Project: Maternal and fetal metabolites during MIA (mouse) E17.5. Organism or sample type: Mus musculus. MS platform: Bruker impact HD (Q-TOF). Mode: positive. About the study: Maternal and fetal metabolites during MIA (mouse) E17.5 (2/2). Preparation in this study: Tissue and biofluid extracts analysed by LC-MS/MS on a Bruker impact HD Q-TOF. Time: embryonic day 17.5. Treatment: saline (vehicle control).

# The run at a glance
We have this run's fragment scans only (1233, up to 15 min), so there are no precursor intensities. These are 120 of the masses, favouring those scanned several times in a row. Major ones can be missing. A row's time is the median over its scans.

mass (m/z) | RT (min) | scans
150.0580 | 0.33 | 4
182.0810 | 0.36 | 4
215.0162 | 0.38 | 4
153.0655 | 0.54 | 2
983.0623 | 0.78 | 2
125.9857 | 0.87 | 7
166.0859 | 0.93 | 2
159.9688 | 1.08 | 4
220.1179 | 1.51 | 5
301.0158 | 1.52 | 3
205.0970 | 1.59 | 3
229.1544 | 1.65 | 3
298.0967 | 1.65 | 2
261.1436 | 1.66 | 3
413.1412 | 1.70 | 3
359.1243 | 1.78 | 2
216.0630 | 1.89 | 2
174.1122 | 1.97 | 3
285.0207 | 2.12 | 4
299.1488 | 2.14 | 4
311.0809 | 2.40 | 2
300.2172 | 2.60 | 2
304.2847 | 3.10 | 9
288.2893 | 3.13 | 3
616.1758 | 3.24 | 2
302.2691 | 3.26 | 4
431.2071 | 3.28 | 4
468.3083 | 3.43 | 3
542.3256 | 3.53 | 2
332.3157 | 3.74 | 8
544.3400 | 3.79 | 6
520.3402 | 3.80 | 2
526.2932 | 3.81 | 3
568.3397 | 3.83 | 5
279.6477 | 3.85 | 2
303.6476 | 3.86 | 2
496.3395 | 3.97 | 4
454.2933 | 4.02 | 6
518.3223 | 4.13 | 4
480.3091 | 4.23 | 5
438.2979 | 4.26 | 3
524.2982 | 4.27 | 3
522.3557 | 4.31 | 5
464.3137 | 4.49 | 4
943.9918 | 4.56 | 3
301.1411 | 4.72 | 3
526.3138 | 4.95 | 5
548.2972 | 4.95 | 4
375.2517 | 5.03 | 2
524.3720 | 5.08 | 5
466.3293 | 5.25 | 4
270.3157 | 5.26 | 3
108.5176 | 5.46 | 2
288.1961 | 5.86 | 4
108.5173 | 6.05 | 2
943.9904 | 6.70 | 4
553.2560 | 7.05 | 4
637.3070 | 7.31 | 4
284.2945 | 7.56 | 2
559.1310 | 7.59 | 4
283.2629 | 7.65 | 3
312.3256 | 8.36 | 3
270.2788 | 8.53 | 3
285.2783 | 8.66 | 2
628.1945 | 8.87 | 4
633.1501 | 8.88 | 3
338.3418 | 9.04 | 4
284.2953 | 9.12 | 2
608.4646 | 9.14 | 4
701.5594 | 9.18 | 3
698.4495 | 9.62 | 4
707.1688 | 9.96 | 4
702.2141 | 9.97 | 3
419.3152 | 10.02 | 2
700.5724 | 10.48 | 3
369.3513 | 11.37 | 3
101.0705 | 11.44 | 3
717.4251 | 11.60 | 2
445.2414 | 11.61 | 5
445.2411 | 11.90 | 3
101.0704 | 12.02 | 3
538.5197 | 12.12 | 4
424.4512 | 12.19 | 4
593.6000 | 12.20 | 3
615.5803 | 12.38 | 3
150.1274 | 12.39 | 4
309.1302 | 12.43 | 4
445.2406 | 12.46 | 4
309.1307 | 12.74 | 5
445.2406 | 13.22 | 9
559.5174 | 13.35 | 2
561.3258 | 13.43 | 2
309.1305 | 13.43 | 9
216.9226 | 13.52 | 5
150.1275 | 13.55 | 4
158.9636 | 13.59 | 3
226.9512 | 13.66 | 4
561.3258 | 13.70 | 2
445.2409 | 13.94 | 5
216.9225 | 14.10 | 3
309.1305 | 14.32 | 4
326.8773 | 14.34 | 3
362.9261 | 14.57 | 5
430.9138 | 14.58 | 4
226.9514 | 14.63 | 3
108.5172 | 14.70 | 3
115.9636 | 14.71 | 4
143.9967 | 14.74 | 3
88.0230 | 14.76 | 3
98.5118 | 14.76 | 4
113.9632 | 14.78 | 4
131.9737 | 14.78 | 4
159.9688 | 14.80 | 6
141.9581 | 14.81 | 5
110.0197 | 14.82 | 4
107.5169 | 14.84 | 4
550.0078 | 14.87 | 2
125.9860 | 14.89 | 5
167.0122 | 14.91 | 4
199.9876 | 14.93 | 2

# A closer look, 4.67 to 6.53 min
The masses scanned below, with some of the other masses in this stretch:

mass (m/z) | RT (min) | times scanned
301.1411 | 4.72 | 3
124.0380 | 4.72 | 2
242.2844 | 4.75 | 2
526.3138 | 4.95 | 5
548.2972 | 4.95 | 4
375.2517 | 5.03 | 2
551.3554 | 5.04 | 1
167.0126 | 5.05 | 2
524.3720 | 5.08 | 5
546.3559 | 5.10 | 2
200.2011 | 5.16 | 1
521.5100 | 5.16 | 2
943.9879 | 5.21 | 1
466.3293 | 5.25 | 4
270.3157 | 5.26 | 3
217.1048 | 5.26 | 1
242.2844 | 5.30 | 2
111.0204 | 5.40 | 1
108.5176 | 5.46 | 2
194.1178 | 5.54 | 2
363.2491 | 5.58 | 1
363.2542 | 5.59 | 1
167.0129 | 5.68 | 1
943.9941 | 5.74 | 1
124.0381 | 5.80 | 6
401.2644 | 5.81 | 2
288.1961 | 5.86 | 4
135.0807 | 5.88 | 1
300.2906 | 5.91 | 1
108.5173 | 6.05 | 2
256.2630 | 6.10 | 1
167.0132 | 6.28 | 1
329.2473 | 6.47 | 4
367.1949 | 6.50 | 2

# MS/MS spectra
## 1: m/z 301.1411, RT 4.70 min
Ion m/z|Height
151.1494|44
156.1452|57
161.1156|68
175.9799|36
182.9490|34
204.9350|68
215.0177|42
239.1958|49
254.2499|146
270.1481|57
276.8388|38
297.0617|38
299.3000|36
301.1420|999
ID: The ion is C16H22NaO4+. Another ion of the same compound would help confirm this.

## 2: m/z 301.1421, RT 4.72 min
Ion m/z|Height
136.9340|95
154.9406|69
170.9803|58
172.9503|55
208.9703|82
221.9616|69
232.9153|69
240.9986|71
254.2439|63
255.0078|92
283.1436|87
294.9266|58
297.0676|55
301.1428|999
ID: The ion is C16H22NaO4+. Another ion of the same compound would help confirm this.

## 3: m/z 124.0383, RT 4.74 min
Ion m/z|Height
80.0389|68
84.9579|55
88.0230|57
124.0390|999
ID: Best ion formula, uncertain: C6H6NO2+. A better scan would help confirm this.

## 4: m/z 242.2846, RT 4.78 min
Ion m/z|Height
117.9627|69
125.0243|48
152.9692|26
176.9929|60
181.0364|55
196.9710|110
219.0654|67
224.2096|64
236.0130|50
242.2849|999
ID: Best ion formula, uncertain: C16H36N+.

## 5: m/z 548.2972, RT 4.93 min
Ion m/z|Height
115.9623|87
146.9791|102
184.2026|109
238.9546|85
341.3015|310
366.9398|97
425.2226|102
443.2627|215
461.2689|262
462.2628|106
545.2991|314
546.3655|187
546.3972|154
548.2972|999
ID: Best ion formula, uncertain: C24H48NNaO9P+. Another ion of the same compound would help confirm this.

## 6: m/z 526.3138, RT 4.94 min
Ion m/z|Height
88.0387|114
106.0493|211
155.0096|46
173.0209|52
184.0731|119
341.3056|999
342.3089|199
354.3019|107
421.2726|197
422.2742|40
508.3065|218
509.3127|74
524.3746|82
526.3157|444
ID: A weak lead: LPS 18:0, C24H48NO9P, [M+H]+. Confidence 0.56.
Assigned peaks:
m/z 526.3157 C24H49NO9P+ (precursor)
m/z 508.3065 C24H47NO8P+ loss of H2O
m/z 421.2726 C21H42O6P+ loss of C3H7NO3
m/z 354.3019 C21H40NO3+ loss of C3H9O6P
m/z 341.3056 C21H41O3+ loss of C3H8NO6P
m/z 184.0731 C5H15NO4P+
m/z 173.0209 C3H10O6P+
m/z 155.0096 C3H8O5P+
m/z 106.0493 C3H8NO3+
m/z 88.0387 C3H6NO2+

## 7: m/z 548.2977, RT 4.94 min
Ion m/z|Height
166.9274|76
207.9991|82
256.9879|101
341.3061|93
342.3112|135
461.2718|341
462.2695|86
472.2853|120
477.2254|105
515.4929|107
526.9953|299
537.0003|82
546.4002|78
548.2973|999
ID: Comes out with scan 6, and together they fit one molecule, C24H48NO9P, as [M+H]+ there and [M+Na]+ here. The ion is then C24H48NNaO9P+.

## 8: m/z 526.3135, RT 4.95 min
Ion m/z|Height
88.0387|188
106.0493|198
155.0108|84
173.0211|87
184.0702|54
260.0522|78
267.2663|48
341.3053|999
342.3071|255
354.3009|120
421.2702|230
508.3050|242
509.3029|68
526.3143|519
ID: A weak lead: LPS 18:0, C24H48NO9P, [M+H]+. Confidence 0.56.
Assigned peaks:
m/z 526.3143 C24H49NO9P+ (precursor)
m/z 508.3050 C24H47NO8P+ loss of H2O
m/z 421.2702 C21H42O6P+ loss of C3H7NO3
m/z 354.3009 C21H40NO3+ loss of C3H9O6P
m/z 341.3053 C21H41O3+ loss of C3H8NO6P
m/z 267.2663 C18H35O+
m/z 260.0522 C6H15NO8P+
m/z 173.0211 C3H10O6P+
m/z 155.0108 C3H8O5P+
m/z 106.0493 C3H8NO3+
m/z 88.0387 C3H6NO2+

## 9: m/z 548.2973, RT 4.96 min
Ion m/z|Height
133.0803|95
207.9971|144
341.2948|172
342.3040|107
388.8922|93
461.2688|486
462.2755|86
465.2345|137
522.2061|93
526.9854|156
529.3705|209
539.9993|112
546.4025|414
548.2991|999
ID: Appears at about the same time as scan 6, and together they fit one molecule, C24H48NO9P, as [M+H]+ there and [M+Na]+ here. A weak lead: LPS 18:0, C24H48NO9P, [M+Na]+.

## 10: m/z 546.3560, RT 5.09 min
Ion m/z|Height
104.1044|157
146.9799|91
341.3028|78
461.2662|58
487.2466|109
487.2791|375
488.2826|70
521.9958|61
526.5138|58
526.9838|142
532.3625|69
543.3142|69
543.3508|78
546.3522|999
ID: The ion is C26H54NNaO7P+. A better scan would help confirm this.

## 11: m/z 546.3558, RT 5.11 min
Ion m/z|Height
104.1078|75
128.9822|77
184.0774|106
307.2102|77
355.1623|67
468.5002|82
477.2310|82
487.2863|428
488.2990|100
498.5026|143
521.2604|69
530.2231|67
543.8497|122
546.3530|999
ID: The ion is C26H54NNaO7P+. A better scan would help confirm this.

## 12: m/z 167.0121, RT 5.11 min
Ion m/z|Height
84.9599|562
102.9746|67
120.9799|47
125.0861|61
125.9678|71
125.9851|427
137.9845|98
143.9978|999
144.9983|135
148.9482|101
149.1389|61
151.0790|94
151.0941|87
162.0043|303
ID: Reads as calcium adduct ion (CaC5H7N2O2+). Confidence 0.86.

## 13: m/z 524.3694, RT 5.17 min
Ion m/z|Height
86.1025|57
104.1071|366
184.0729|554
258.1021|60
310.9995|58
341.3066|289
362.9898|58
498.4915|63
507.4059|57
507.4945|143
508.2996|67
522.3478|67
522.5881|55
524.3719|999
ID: Lipid: LPC 18:0 (C26H54NO7P, [M+H]+).
Assigned peaks:
m/z 524.3719 C26H55NO7P+ (precursor)
m/z 341.3066 C21H41O3+ loss of C5H14NO4P
m/z 184.0729 C5H15NO4P+
m/z 104.1071 C5H14NO+

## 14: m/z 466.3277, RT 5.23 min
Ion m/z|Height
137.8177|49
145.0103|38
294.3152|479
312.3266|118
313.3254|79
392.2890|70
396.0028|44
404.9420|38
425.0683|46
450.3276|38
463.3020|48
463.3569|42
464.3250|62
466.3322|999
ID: A weak lead: LPE O-18:1, C23H48NO6P, [M+H]+. Confidence 0.58.
Assigned peaks:
m/z 312.3266 C20H42NO+ loss of C3H7O5P
m/z 294.3152 C20H40N+ loss of C3H9O6P

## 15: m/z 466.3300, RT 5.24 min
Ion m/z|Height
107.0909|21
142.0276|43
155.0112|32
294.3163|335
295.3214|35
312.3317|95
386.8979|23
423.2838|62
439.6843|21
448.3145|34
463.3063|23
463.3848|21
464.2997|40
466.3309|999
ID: Probably LPE O-18:1, C23H48NO6P, as [M+H]+. Confidence 0.74.
Assigned peaks:
m/z 466.3309 C23H49NO6P+ (precursor)
m/z 423.2838 C21H44O6P+ loss of C2H5N
m/z 294.3163 C20H40N+ loss of C3H9O6P
m/z 155.0112 C3H8O5P+

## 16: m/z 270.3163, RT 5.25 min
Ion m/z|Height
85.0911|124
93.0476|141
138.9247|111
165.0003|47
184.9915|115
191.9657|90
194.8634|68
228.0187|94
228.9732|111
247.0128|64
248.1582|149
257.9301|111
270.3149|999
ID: Best ion formula, uncertain: C18H40N+. A better scan would help confirm this.

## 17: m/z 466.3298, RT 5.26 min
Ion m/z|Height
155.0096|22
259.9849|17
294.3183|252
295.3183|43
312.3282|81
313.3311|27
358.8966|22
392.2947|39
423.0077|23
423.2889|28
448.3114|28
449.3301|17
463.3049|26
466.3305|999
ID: The ion is C23H49NO6P+.

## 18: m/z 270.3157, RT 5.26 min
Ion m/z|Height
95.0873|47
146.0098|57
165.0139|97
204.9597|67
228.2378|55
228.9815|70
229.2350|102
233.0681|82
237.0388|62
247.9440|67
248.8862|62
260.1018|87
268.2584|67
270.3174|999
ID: Best ion formula, uncertain: C18H40N+.

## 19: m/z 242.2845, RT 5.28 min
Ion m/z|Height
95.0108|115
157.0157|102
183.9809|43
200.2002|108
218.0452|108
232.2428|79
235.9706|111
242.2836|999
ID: Best ion formula, uncertain: C16H36N+.

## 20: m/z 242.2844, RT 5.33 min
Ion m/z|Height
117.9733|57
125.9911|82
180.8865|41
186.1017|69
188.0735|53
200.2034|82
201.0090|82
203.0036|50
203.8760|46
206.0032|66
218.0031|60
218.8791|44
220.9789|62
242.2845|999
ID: Best ion formula, uncertain: C16H36N+.

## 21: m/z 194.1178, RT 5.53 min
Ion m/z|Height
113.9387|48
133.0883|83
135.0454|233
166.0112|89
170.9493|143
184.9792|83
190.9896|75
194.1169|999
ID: Ion C11H16NO2+, likely [M+H]+ of C11H15NO2; structure open.

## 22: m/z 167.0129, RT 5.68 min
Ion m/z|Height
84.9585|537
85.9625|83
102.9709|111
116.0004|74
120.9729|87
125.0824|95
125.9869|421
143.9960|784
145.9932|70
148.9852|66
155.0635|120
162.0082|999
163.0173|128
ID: Reads as calcium adduct ion (CaC5H7N2O2+). Confidence 0.86.

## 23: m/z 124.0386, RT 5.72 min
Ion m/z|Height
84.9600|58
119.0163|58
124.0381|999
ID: Best ion formula, uncertain: C6H6NO2+. A better scan would help confirm this.

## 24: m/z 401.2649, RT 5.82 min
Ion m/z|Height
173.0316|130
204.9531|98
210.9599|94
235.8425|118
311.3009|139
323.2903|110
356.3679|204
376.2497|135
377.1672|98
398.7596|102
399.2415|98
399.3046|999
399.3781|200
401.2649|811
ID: The ion is C23H38NaO4+. Another ion of the same compound would help confirm this. Some main peaks are unassigned, so the spectrum may be mixed.

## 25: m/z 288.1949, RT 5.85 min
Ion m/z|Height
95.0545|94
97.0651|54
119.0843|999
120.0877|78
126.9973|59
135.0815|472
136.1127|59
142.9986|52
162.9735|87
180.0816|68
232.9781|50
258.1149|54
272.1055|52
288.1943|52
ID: The ion is C18H26NO2+. A better scan would help confirm this. Confidence 0.92.
Assigned peaks:
m/z 288.1943 C18H26NO2+ (precursor)
m/z 136.1127 C9H14N+ loss of C9H12O2
m/z 135.0815 C9H11O+ loss of C9H15NO
m/z 119.0843 C9H11+ loss of C9H15NO2
m/z 97.0651 C6H9O+ loss of C12H17NO

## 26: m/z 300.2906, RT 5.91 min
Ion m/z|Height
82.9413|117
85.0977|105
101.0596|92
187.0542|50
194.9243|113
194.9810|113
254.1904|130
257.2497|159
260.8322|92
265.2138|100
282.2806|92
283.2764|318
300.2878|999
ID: Best ion formula, uncertain: C18H38NO2+.

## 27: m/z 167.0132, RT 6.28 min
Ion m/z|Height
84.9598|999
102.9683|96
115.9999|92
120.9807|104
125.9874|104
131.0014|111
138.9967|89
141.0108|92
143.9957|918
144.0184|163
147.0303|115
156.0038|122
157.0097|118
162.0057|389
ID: Reads as calcium adduct ion (CaC5H7N2O2+). Confidence 0.86.

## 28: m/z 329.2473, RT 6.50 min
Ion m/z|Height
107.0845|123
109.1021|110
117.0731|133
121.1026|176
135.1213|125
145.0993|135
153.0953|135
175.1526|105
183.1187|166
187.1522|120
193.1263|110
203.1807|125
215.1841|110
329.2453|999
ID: The ion is C22H33O2+.

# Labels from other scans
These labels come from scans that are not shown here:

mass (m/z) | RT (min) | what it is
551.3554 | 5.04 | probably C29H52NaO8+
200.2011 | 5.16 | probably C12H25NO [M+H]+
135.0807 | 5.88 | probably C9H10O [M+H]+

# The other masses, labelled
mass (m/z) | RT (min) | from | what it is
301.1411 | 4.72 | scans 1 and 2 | probably C16H22NaO4+
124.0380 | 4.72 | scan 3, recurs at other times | tentatively C6H6NO2+ (perhaps background, or a peak's tail)
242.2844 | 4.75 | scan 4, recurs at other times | tentatively C16H36N+ (perhaps background, or a peak's tail)
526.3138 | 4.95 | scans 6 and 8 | tentatively LPS 18:0, C24H48NO9P [M+H]+
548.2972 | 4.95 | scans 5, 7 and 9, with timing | probably [M+Na]+ of the molecule that gives 526.3138 (tentatively LPS 18:0)
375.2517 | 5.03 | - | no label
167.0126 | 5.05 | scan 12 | probably a calcium adduct ion
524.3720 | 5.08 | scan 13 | LPC 18:0, C26H54NO7P [M+H]+
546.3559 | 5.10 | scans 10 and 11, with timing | probably [M+Na]+ of the molecule that gives 524.3720 (LPC 18:0)
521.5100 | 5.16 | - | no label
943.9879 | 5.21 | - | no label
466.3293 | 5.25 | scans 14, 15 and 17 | likely LPE O-18:1, C23H48NO6P [M+H]+
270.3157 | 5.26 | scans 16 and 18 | tentatively C18H40N+
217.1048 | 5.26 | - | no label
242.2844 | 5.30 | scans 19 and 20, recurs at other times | tentatively C16H36N+ (perhaps background, or a peak's tail)
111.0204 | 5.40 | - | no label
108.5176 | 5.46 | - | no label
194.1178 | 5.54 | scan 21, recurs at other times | probably C11H15NO2 [M+H]+ (perhaps background, or a peak's tail)
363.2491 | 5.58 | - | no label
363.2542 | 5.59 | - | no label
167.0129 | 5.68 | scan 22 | probably a calcium adduct ion
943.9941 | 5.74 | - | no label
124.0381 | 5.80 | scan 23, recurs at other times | tentatively C6H6NO2+ (perhaps background, or a peak's tail)
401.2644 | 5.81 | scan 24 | probably C23H38NaO4+ (the spectrum may be mixed)
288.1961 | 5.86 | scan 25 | probably C18H26NO2+
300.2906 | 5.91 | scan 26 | tentatively C18H38NO2+
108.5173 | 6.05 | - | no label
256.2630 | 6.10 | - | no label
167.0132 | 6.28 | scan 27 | probably a calcium adduct ion
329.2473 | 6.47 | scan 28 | probably C22H33O2+
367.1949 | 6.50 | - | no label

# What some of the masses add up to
- At 4.95 min, 2 masses probably come from one molecule, tentatively LPS 18:0 (C24H48NO9P): 526.3138 [M+H]+ and 548.2972 [M+Na]+.
- At 5.08 min, 2 masses probably come from one molecule, LPC 18:0 (C26H54NO7P): 524.3720 [M+H]+ and 546.3559 [M+Na]+.